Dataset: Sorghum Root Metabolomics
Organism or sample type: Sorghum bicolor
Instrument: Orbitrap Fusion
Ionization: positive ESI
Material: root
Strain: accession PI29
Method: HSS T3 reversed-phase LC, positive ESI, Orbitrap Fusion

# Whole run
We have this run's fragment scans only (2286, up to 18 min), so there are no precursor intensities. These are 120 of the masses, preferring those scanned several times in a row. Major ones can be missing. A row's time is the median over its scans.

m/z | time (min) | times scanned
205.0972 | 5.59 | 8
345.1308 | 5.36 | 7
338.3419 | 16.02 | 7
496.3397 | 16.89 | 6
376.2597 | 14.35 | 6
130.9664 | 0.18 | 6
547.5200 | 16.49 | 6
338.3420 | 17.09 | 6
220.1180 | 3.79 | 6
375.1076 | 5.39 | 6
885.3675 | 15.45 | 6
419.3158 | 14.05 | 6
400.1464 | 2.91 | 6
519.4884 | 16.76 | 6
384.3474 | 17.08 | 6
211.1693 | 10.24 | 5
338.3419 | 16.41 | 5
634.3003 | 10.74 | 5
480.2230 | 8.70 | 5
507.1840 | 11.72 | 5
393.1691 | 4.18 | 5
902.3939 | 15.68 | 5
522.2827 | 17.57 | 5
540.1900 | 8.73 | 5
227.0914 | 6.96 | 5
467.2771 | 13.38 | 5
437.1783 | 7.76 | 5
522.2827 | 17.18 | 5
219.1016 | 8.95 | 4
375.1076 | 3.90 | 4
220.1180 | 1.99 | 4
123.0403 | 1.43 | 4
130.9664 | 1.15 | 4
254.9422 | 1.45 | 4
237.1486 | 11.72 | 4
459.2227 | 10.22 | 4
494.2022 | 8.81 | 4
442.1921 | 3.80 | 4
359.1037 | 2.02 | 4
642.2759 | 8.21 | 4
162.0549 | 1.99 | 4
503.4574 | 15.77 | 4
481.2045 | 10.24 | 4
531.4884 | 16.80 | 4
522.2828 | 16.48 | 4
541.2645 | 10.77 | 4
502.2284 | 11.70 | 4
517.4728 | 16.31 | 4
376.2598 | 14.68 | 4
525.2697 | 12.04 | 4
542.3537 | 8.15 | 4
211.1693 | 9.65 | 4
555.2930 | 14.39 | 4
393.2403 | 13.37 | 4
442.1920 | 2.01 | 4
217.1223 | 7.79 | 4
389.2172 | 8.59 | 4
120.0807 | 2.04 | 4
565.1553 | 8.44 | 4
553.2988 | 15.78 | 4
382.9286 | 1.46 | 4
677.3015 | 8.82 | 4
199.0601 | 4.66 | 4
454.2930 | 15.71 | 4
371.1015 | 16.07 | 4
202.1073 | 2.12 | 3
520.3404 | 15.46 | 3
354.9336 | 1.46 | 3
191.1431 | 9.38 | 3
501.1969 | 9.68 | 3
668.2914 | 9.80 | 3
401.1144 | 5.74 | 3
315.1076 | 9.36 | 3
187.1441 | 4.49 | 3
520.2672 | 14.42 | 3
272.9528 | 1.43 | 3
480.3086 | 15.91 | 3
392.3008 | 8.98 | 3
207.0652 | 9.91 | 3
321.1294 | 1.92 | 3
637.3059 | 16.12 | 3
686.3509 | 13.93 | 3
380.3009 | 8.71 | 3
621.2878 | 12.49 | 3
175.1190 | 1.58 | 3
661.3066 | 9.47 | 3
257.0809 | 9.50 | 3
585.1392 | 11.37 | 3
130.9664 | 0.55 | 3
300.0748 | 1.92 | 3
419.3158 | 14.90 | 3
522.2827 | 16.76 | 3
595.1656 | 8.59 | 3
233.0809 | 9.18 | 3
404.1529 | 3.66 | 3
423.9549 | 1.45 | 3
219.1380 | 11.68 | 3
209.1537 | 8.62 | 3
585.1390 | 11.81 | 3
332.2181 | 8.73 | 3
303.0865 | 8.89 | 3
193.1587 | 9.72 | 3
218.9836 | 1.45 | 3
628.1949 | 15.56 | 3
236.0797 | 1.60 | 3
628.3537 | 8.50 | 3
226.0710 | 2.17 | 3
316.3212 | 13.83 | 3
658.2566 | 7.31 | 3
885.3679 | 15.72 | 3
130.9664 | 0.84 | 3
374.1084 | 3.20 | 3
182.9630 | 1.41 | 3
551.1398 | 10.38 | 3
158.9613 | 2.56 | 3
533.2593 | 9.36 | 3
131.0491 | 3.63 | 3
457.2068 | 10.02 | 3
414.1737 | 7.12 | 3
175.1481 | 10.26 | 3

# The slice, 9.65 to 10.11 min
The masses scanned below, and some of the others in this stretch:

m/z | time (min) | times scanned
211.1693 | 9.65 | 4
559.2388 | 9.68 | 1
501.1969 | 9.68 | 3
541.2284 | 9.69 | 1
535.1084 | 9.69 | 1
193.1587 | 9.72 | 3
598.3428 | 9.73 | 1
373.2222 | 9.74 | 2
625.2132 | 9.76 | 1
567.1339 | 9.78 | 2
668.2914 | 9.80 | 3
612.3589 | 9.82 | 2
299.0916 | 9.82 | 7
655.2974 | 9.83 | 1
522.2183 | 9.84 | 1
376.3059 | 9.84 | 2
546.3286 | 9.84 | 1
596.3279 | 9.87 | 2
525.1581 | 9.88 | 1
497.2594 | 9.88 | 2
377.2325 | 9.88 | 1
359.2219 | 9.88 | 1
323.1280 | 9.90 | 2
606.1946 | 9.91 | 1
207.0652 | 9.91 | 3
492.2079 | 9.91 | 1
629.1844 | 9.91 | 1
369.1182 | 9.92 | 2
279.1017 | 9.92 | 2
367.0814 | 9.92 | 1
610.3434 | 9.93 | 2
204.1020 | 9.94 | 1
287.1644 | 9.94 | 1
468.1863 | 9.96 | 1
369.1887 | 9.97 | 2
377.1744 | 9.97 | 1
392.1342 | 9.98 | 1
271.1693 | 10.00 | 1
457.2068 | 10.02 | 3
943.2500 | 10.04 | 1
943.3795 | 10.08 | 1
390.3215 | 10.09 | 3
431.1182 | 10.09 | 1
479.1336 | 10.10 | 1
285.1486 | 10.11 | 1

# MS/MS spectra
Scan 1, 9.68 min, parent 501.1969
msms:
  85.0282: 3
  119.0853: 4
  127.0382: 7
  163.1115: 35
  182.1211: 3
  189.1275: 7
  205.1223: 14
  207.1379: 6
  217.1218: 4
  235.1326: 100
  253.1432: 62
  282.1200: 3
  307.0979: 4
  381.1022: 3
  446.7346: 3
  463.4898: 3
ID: C23H33O12+; most likely C23H32O12 as [M+H]+. No structure assigned. Estimated probability 0.86.
Assigned peaks: 253.1432 C14H21O4+ | 235.1326 C14H19O3+ | 217.1218 C14H17O2+ | 207.1379 C13H19O2+ | 205.1223 C13H17O2+ | 189.1275 C13H17O+ | 163.1115 C11H15O+ | 127.0382 C6H7O3+

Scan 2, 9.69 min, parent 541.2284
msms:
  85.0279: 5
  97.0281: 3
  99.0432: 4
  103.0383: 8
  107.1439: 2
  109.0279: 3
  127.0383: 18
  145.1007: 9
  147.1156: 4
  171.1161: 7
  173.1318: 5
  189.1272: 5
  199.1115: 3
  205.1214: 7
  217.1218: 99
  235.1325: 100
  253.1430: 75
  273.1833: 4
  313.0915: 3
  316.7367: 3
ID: Ion formula C26H37O12+; adduct and structure open. Estimated probability 1.00. Class: Saccharolipids.
Assigned peaks: 273.1833 C18H25O2+ | 253.1430 C14H21O4+ | 235.1325 C14H19O3+ | 217.1218 C14H17O2+ | 205.1214 C13H17O2+ | 189.1272 C13H17O+ | 173.1318 C13H17+ | 171.1161 C13H15+ | 145.1007 C11H13+ | 127.0383 C6H7O3+ | 103.0383 C4H7O3+ | 85.0279 C4H5O2+

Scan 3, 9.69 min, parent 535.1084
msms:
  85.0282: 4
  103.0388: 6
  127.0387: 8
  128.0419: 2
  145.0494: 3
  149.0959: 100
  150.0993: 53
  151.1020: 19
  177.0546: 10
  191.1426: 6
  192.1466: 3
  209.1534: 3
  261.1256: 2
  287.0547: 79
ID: Ion formula C24H23O14+; adduct and structure open. Estimated probability 1.00.
Assigned peaks: 287.0547 C15H11O6+ | 177.0546 C10H9O3+ | 149.0959 C10H13O+ | 127.0387 C6H7O3+ | 103.0388 C4H7O3+

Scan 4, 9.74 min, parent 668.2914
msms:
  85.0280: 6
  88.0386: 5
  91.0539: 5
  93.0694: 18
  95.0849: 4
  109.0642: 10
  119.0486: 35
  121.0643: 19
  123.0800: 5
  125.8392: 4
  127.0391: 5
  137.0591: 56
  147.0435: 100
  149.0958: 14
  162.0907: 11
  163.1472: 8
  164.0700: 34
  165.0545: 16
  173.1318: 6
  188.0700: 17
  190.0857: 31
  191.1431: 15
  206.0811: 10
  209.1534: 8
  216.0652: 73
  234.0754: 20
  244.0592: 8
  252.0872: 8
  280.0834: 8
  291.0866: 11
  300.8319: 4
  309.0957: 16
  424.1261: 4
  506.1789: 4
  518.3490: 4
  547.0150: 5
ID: C32H46NO14+; most likely C32H45NO14 as [M+H]+. No structure assigned. Estimated probability 0.81.
Assigned peaks: 309.0957 C15H17O7+ | 244.0592 C13H10NO4+ | 234.0754 C12H12NO4+ | 216.0652 C12H10NO3+ | 209.1534 C13H21O2+ | 206.0811 C11H12NO3+ | 191.1431 C13H19O+ | 190.0857 C11H12NO2+ | 188.0700 C11H10NO2+ | 173.1318 C13H17+ | 165.0545 C9H9O3+ | 164.0700 C9H10NO2+ | 163.1472 C12H19+ | 162.0907 C10H12NO+ | 149.0958 C10H13O+ | 147.0435 C9H7O2+ | 137.0591 C8H9O2+ | 127.0391 C6H7O3+ | 123.0800 C8H11O+ | 121.0643 C8H9O+ | 119.0486 C8H7O+ | 109.0642 C7H9O+ | 95.0849 C7H11+ | 93.0694 C7H9+ | 91.0539 C7H7+ | 88.0386 C3H6NO2+ | 85.0280 C4H5O2+

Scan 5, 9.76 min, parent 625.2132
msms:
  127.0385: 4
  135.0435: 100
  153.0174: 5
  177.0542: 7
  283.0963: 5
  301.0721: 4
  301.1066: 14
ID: Ion formula C29H37O15+; adduct and structure open. Estimated probability 0.99.
Assigned peaks: 301.1066 C17H17O5+ | 177.0542 C10H9O3+ | 153.0174 C7H5O4+ | 135.0435 C8H7O2+ | 127.0385 C6H7O3+

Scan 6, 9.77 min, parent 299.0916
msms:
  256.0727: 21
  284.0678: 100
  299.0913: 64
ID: C17H15O5+; most likely C17H14O5 as [M+H]+. No structure assigned.

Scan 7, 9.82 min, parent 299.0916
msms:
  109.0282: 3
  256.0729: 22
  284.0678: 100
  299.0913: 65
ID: C17H15O5+; most likely C17H14O5 as [M+H]+. No structure assigned.

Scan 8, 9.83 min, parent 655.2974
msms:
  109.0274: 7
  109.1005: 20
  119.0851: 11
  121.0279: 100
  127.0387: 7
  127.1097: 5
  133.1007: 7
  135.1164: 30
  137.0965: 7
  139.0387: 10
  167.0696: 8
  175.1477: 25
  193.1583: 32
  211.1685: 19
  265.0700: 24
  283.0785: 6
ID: Small ions: 167.0696 C9H11O3+, 139.0387 C7H7O3+, 135.1164 C10H15+, 133.1007 C10H13+, 127.0387 C6H7O3+, 119.0851 C9H11+, 109.1005 C8H13+. Candidate ion formulas, none certain: C33H43N4O10+ 0.09.

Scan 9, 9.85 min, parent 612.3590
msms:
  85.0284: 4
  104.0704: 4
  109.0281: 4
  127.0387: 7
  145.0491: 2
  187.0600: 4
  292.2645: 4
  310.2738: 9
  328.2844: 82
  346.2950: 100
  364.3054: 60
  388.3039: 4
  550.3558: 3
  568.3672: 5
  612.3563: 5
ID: Best ion formula, uncertain: C28H54NO13+.

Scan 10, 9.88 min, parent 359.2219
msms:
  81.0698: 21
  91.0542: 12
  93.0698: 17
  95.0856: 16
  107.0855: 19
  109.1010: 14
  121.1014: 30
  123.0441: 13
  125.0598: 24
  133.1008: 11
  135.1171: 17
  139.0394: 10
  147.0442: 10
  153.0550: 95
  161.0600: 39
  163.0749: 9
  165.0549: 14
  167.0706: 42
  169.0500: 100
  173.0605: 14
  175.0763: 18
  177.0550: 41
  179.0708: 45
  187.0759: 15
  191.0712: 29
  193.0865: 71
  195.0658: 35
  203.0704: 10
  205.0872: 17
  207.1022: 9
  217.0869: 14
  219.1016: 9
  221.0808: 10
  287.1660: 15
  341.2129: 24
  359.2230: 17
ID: Ion formula C22H31O4+; adduct and structure open. Another ion of the same compound would help confirm this.

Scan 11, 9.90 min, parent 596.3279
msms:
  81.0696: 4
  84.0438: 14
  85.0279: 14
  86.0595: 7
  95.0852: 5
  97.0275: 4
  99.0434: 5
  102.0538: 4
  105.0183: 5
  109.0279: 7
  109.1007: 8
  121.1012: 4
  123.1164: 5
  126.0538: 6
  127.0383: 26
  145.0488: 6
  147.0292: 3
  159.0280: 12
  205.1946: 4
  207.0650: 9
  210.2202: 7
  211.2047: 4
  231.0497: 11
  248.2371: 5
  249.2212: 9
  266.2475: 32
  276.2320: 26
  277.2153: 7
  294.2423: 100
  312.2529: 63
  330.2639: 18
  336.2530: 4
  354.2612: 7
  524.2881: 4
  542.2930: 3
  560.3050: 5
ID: C27H50NO13+; most likely C27H49NO13 as [M+H]+. No structure assigned. Estimated probability 0.73.
Assigned peaks: 560.3050 C27H46NO11+ loss of 2 H2O | 312.2529 C18H34NO3+ | 294.2423 C18H32NO2+ | 277.2153 C18H29O2+ | 276.2320 C18H30NO+ | 266.2475 C17H32NO+ | 249.2212 C17H29O+ | 248.2371 C17H30N+ | 231.0497 C9H11O7+ | 211.2047 C14H27O+ | 210.2202 C14H28N+ | 207.0650 C11H11O4+ | 159.0280 C6H7O5+ | 145.0488 C6H9O4+ | 127.0383 C6H7O3+ | 126.0538 C6H8NO2+ | 123.1164 C9H15+ | 109.1007 C8H13+ | 109.0279 C6H5O2+ | 105.0183 C3H5O4+ | 102.0538 C4H8NO2+ | 99.0434 C5H7O2+ | 95.0852 C7H11+ | 86.0595 C4H8NO+ | 85.0279 C4H5O2+ | 84.0438 C4H6NO+ | 81.0696 C6H9+

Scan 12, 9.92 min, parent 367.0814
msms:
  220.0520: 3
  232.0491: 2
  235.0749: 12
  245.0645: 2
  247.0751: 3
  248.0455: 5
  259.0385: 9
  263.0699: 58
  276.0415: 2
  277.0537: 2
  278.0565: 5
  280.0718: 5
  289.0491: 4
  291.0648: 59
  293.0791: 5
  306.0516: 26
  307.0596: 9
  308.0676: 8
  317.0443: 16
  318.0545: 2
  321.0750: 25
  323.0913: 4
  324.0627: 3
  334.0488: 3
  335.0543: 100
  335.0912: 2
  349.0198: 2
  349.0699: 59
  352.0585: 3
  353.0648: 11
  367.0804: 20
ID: C20H15O7+; most likely C20H14O7 as [M+H]+. No structure assigned. Estimated probability 0.90.
Assigned peaks: 367.0804 C20H15O7+ (precursor) | 353.0648 C19H13O7+ loss of CH2 | 349.0699 C20H13O6+ loss of H2O | 335.0543 C19H11O6+ loss of CH4O | 321.0750 C19H13O5+ loss of CH2O2 | 307.0596 C18H11O5+ loss of C2H4O2 | 306.0516 C18H10O5+• | 293.0791 C18H13O4+ loss of C2H2O3 | 291.0648 C18H11O4+ loss of C2H4O3 | 263.0699 C17H11O3+ loss of C3H4O4 | 235.0749 C16H11O2+ loss of C4H4O5

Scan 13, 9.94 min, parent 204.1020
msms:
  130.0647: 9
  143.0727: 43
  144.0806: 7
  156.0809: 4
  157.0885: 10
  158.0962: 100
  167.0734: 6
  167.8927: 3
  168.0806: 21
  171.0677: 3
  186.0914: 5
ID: C12H14NO2+; most likely C12H13NO2 as [M+H]+. No structure assigned. Estimated probability 1.00.
Assigned peaks: 186.0914 C12H12NO+ loss of H2O | 168.0806 C12H10N+ loss of 2 H2O | 158.0962 C11H12N+ loss of CH2O2 | 157.0885 C11H11N+• | 156.0809 C11H10N+ loss of CH4O2 | 144.0806 C10H10N+ loss of C2H4O2 | 143.0727 C10H9N+• | 130.0647 C9H8N+ loss of C3H6O2
Chance of each structure for C12H13NO2 [M+H]+: 0.13 Indole-3-butyric acid, O=C(O)CCCc1c[nH]c2ccccc12 | 0.05 3-(3-methyl-2-pyridinyl)cyclohexa-3,5-diene-1,2-diol, Cc1cccnc1C1=CC=CC(O)C1O | 0.82 not listed

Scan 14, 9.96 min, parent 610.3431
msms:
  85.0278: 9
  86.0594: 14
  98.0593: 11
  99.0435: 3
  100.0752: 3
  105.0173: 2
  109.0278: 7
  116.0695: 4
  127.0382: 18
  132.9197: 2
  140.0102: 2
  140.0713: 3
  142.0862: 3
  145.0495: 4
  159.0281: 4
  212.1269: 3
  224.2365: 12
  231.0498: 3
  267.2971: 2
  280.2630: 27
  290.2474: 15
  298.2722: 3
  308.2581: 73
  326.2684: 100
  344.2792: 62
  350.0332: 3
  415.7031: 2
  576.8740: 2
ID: Best ion formula, uncertain: C28H52NO13+. Estimated probability 0.75.
Assigned peaks: 326.2684 C19H36NO3+ | 308.2581 C19H34NO2+ | 290.2474 C19H32NO+ | 280.2630 C18H34NO+ | 224.2365 C15H30N+ | 159.0281 C6H7O5+ | 127.0382 C6H7O3+ | 109.0278 C6H5O2+ | 98.0593 C5H8NO+ | 86.0594 C4H8NO+ | 85.0278 C4H5O2+

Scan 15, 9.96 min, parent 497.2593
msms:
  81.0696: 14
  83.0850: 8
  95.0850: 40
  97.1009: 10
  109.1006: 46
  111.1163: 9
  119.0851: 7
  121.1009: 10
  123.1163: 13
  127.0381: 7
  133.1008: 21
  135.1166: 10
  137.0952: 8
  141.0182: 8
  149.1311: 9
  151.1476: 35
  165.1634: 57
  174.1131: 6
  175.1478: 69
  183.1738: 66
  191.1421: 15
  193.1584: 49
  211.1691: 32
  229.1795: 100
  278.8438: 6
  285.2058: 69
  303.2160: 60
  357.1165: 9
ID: C22H41O12+; most likely C22H40O12 as [M+H]+. No structure assigned. Estimated probability 0.85.
Assigned peaks: 303.2160 C16H31O5+ loss of C6H10O7 | 285.2058 C16H29O4+ | 229.1795 C13H25O3+ | 211.1691 C13H23O2+ | 193.1584 C13H21O+ | 191.1421 C13H19O+ | 183.1738 C12H23O+ | 175.1478 C13H19+ | 165.1634 C12H21+ | 151.1476 C11H19+ | 149.1311 C11H17+ | 141.0182 C6H5O4+ | 137.0952 C9H13O+ | 135.1166 C10H15+ | 133.1008 C10H13+ | 127.0381 C6H7O3+ | 123.1163 C9H15+ | 121.1009 C9H13+ | 119.0851 C9H11+ | 111.1163 C8H15+ | 109.1006 C8H13+ | 97.1009 C7H13+ | 95.0850 C7H11+ | 83.0850 C6H11+ | 81.0696 C6H9+

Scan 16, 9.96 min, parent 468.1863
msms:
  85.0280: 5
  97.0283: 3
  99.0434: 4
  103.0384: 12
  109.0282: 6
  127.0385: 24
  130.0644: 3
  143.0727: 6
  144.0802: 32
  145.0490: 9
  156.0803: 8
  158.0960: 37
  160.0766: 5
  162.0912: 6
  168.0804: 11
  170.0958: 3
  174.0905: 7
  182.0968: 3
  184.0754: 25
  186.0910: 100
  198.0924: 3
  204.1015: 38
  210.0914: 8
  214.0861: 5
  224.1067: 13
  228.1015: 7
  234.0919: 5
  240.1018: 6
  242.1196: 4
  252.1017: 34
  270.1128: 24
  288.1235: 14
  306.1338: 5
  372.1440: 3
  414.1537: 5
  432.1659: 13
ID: C22H30NO10+; most likely C22H29NO10 as [M+H]+. No structure assigned. Estimated probability 0.98.
Assigned peaks: 414.1537 C22H24NO7+ loss of 3 H2O | 252.1017 C16H14NO2+ | 240.1018 C15H14NO2+ | 228.1015 C14H14NO2+ | 224.1067 C15H14NO+ | 214.0861 C13H12NO2+ | 210.0914 C14H12NO+ | 204.1015 C12H14NO2+ | 186.0910 C12H12NO+ | 184.0754 C12H10NO+ | 174.0905 C11H12NO+ | 168.0804 C12H10N+ | 162.0912 C10H12NO+ | 158.0960 C11H12N+ | 156.0803 C11H10N+ | 145.0490 C6H9O4+ | 144.0802 C10H10N+ | 127.0385 C6H7O3+ | 109.0282 C6H5O2+ | 103.0384 C4H7O3+ | 85.0280 C4H5O2+
Chance of each structure for C22H29NO10 [M+H]+: 0.11 CC(O)(CC(=O)O)CC(=O)OCC1OC(OCCc2c[nH]c3ccccc23)C(O)C(O)C1O (in silico) | 0.89 not listed

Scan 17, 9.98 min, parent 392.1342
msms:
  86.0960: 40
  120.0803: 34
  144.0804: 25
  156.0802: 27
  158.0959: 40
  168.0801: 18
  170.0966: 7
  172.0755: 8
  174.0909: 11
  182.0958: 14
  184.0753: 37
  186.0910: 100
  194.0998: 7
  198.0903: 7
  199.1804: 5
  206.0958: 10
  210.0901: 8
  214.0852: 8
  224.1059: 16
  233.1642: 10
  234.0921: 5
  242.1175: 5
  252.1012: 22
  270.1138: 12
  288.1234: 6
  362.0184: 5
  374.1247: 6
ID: C19H22NO8+ fits the precursor's mass; [M+H]+ of C19H21NO8. Structure not assigned.
Assigned peaks: 252.1012 C16H14NO2+ loss of C3H8O6 | 242.1175 C15H16NO2+ loss of C4H6O6 | 224.1059 C15H14NO+ loss of C4H8O7 | 214.0852 C13H12NO2+ loss of C6H10O6 | 210.0901 C14H12NO+ loss of C5H10O7 | 206.0958 C15H12N+ loss of C4H10O8 | 198.0903 C13H12NO+ loss of C6H10O7 | 186.0910 C12H12NO+ | 184.0753 C12H10NO+ | 182.0958 C13H12N+ | 174.0909 C11H12NO+ | 172.0755 C11H10NO+ | 170.0966 C12H12N+ | 168.0801 C12H10N+ | 158.0959 C11H12N+ | 156.0802 C11H10N+ | 144.0804 C10H10N+ | 120.0803 C8H10N+ | 86.0960 C5H12N+

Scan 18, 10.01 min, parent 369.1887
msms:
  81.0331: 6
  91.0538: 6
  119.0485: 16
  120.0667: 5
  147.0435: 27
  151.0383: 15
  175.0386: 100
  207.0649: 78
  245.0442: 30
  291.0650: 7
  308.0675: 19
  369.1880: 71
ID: Small ions: 91.0538 C7H7+, 81.0331 C5H5O+.

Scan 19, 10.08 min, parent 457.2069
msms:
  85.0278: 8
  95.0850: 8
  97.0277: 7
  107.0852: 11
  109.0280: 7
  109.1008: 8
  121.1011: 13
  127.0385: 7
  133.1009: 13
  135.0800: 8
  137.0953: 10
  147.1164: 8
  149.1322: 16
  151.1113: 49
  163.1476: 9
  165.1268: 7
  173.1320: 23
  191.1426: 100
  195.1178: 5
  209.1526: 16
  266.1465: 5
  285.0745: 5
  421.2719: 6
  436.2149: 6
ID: C22H33O10+; most likely C22H32O10 as [M+H]+. No structure assigned. Estimated probability 0.89.
Assigned peaks: 209.1526 C13H21O2+ | 191.1426 C13H19O+ | 173.1320 C13H17+ | 165.1268 C11H17O+ | 163.1476 C12H19+ | 151.1113 C10H15O+ | 149.1322 C11H17+ | 147.1164 C11H15+ | 137.0953 C9H13O+ | 135.0800 C9H11O+ | 133.1009 C10H13+ | 127.0385 C6H7O3+ | 121.1011 C9H13+ | 109.1008 C8H13+ | 109.0280 C6H5O2+ | 107.0852 C8H11+ | 97.0277 C5H5O2+ | 95.0850 C7H11+ | 85.0278 C4H5O2+
Chance of each structure for C22H32O10 [M+H]+: 0.14 CC1=CC(=O)CC(C)(C)C1C=CC(C)OC1OC(COC(=O)CC(=O)O)C(O)C(O)C1O (in silico) | 0.86 not listed

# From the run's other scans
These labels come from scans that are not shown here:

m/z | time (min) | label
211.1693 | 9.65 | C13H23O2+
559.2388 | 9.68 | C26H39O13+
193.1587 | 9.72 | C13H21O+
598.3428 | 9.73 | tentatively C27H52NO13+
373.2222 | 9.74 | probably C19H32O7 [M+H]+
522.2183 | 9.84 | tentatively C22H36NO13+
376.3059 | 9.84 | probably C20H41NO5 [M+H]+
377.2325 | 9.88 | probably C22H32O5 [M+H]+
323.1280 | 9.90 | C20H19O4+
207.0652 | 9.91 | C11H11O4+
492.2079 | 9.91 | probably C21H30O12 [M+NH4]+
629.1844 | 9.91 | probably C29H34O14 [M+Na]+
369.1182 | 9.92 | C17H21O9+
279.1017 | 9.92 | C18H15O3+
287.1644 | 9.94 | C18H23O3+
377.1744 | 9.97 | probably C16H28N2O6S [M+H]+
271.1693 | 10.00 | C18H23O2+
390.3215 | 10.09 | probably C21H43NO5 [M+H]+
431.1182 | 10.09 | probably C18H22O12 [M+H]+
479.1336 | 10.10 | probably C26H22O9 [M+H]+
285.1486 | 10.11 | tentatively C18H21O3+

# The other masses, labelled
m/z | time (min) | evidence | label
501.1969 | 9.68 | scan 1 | probably C23H32O12 [M+H]+
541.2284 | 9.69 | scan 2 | C26H37O12+
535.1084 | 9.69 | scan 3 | C24H23O14+
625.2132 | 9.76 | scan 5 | C29H37O15+
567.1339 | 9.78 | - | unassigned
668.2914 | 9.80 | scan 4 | probably C32H45NO14 [M+H]+
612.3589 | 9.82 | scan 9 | tentatively C28H54NO13+
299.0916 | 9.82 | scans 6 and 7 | probably C17H14O5 [M+H]+
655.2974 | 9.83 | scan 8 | unassigned
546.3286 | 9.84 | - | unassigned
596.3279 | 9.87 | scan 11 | probably C27H49NO13 [M+H]+
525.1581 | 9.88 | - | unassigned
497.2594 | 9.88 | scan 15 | probably C22H40O12 [M+H]+
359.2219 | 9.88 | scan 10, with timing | probably [M+H-H2O]+ of the molecule that gives 377.2325 (C22H32O5)
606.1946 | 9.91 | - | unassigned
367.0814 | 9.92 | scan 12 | probably C20H14O7 [M+H]+
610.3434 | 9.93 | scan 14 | tentatively C28H52NO13+
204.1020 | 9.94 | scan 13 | probably C12H13NO2 [M+H]+
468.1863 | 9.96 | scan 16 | probably C22H29NO10 [M+H]+
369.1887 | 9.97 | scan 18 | unassigned
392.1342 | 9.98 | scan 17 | probably C19H21NO8 [M+H]+
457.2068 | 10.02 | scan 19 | probably C22H32O10 [M+H]+
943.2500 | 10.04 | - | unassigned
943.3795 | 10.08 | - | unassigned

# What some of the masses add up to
- At 9.88 min, 2 masses probably come from one molecule, C22H32O5: 377.2325 [M+H]+ and 359.2219 [M+H-H2O]+.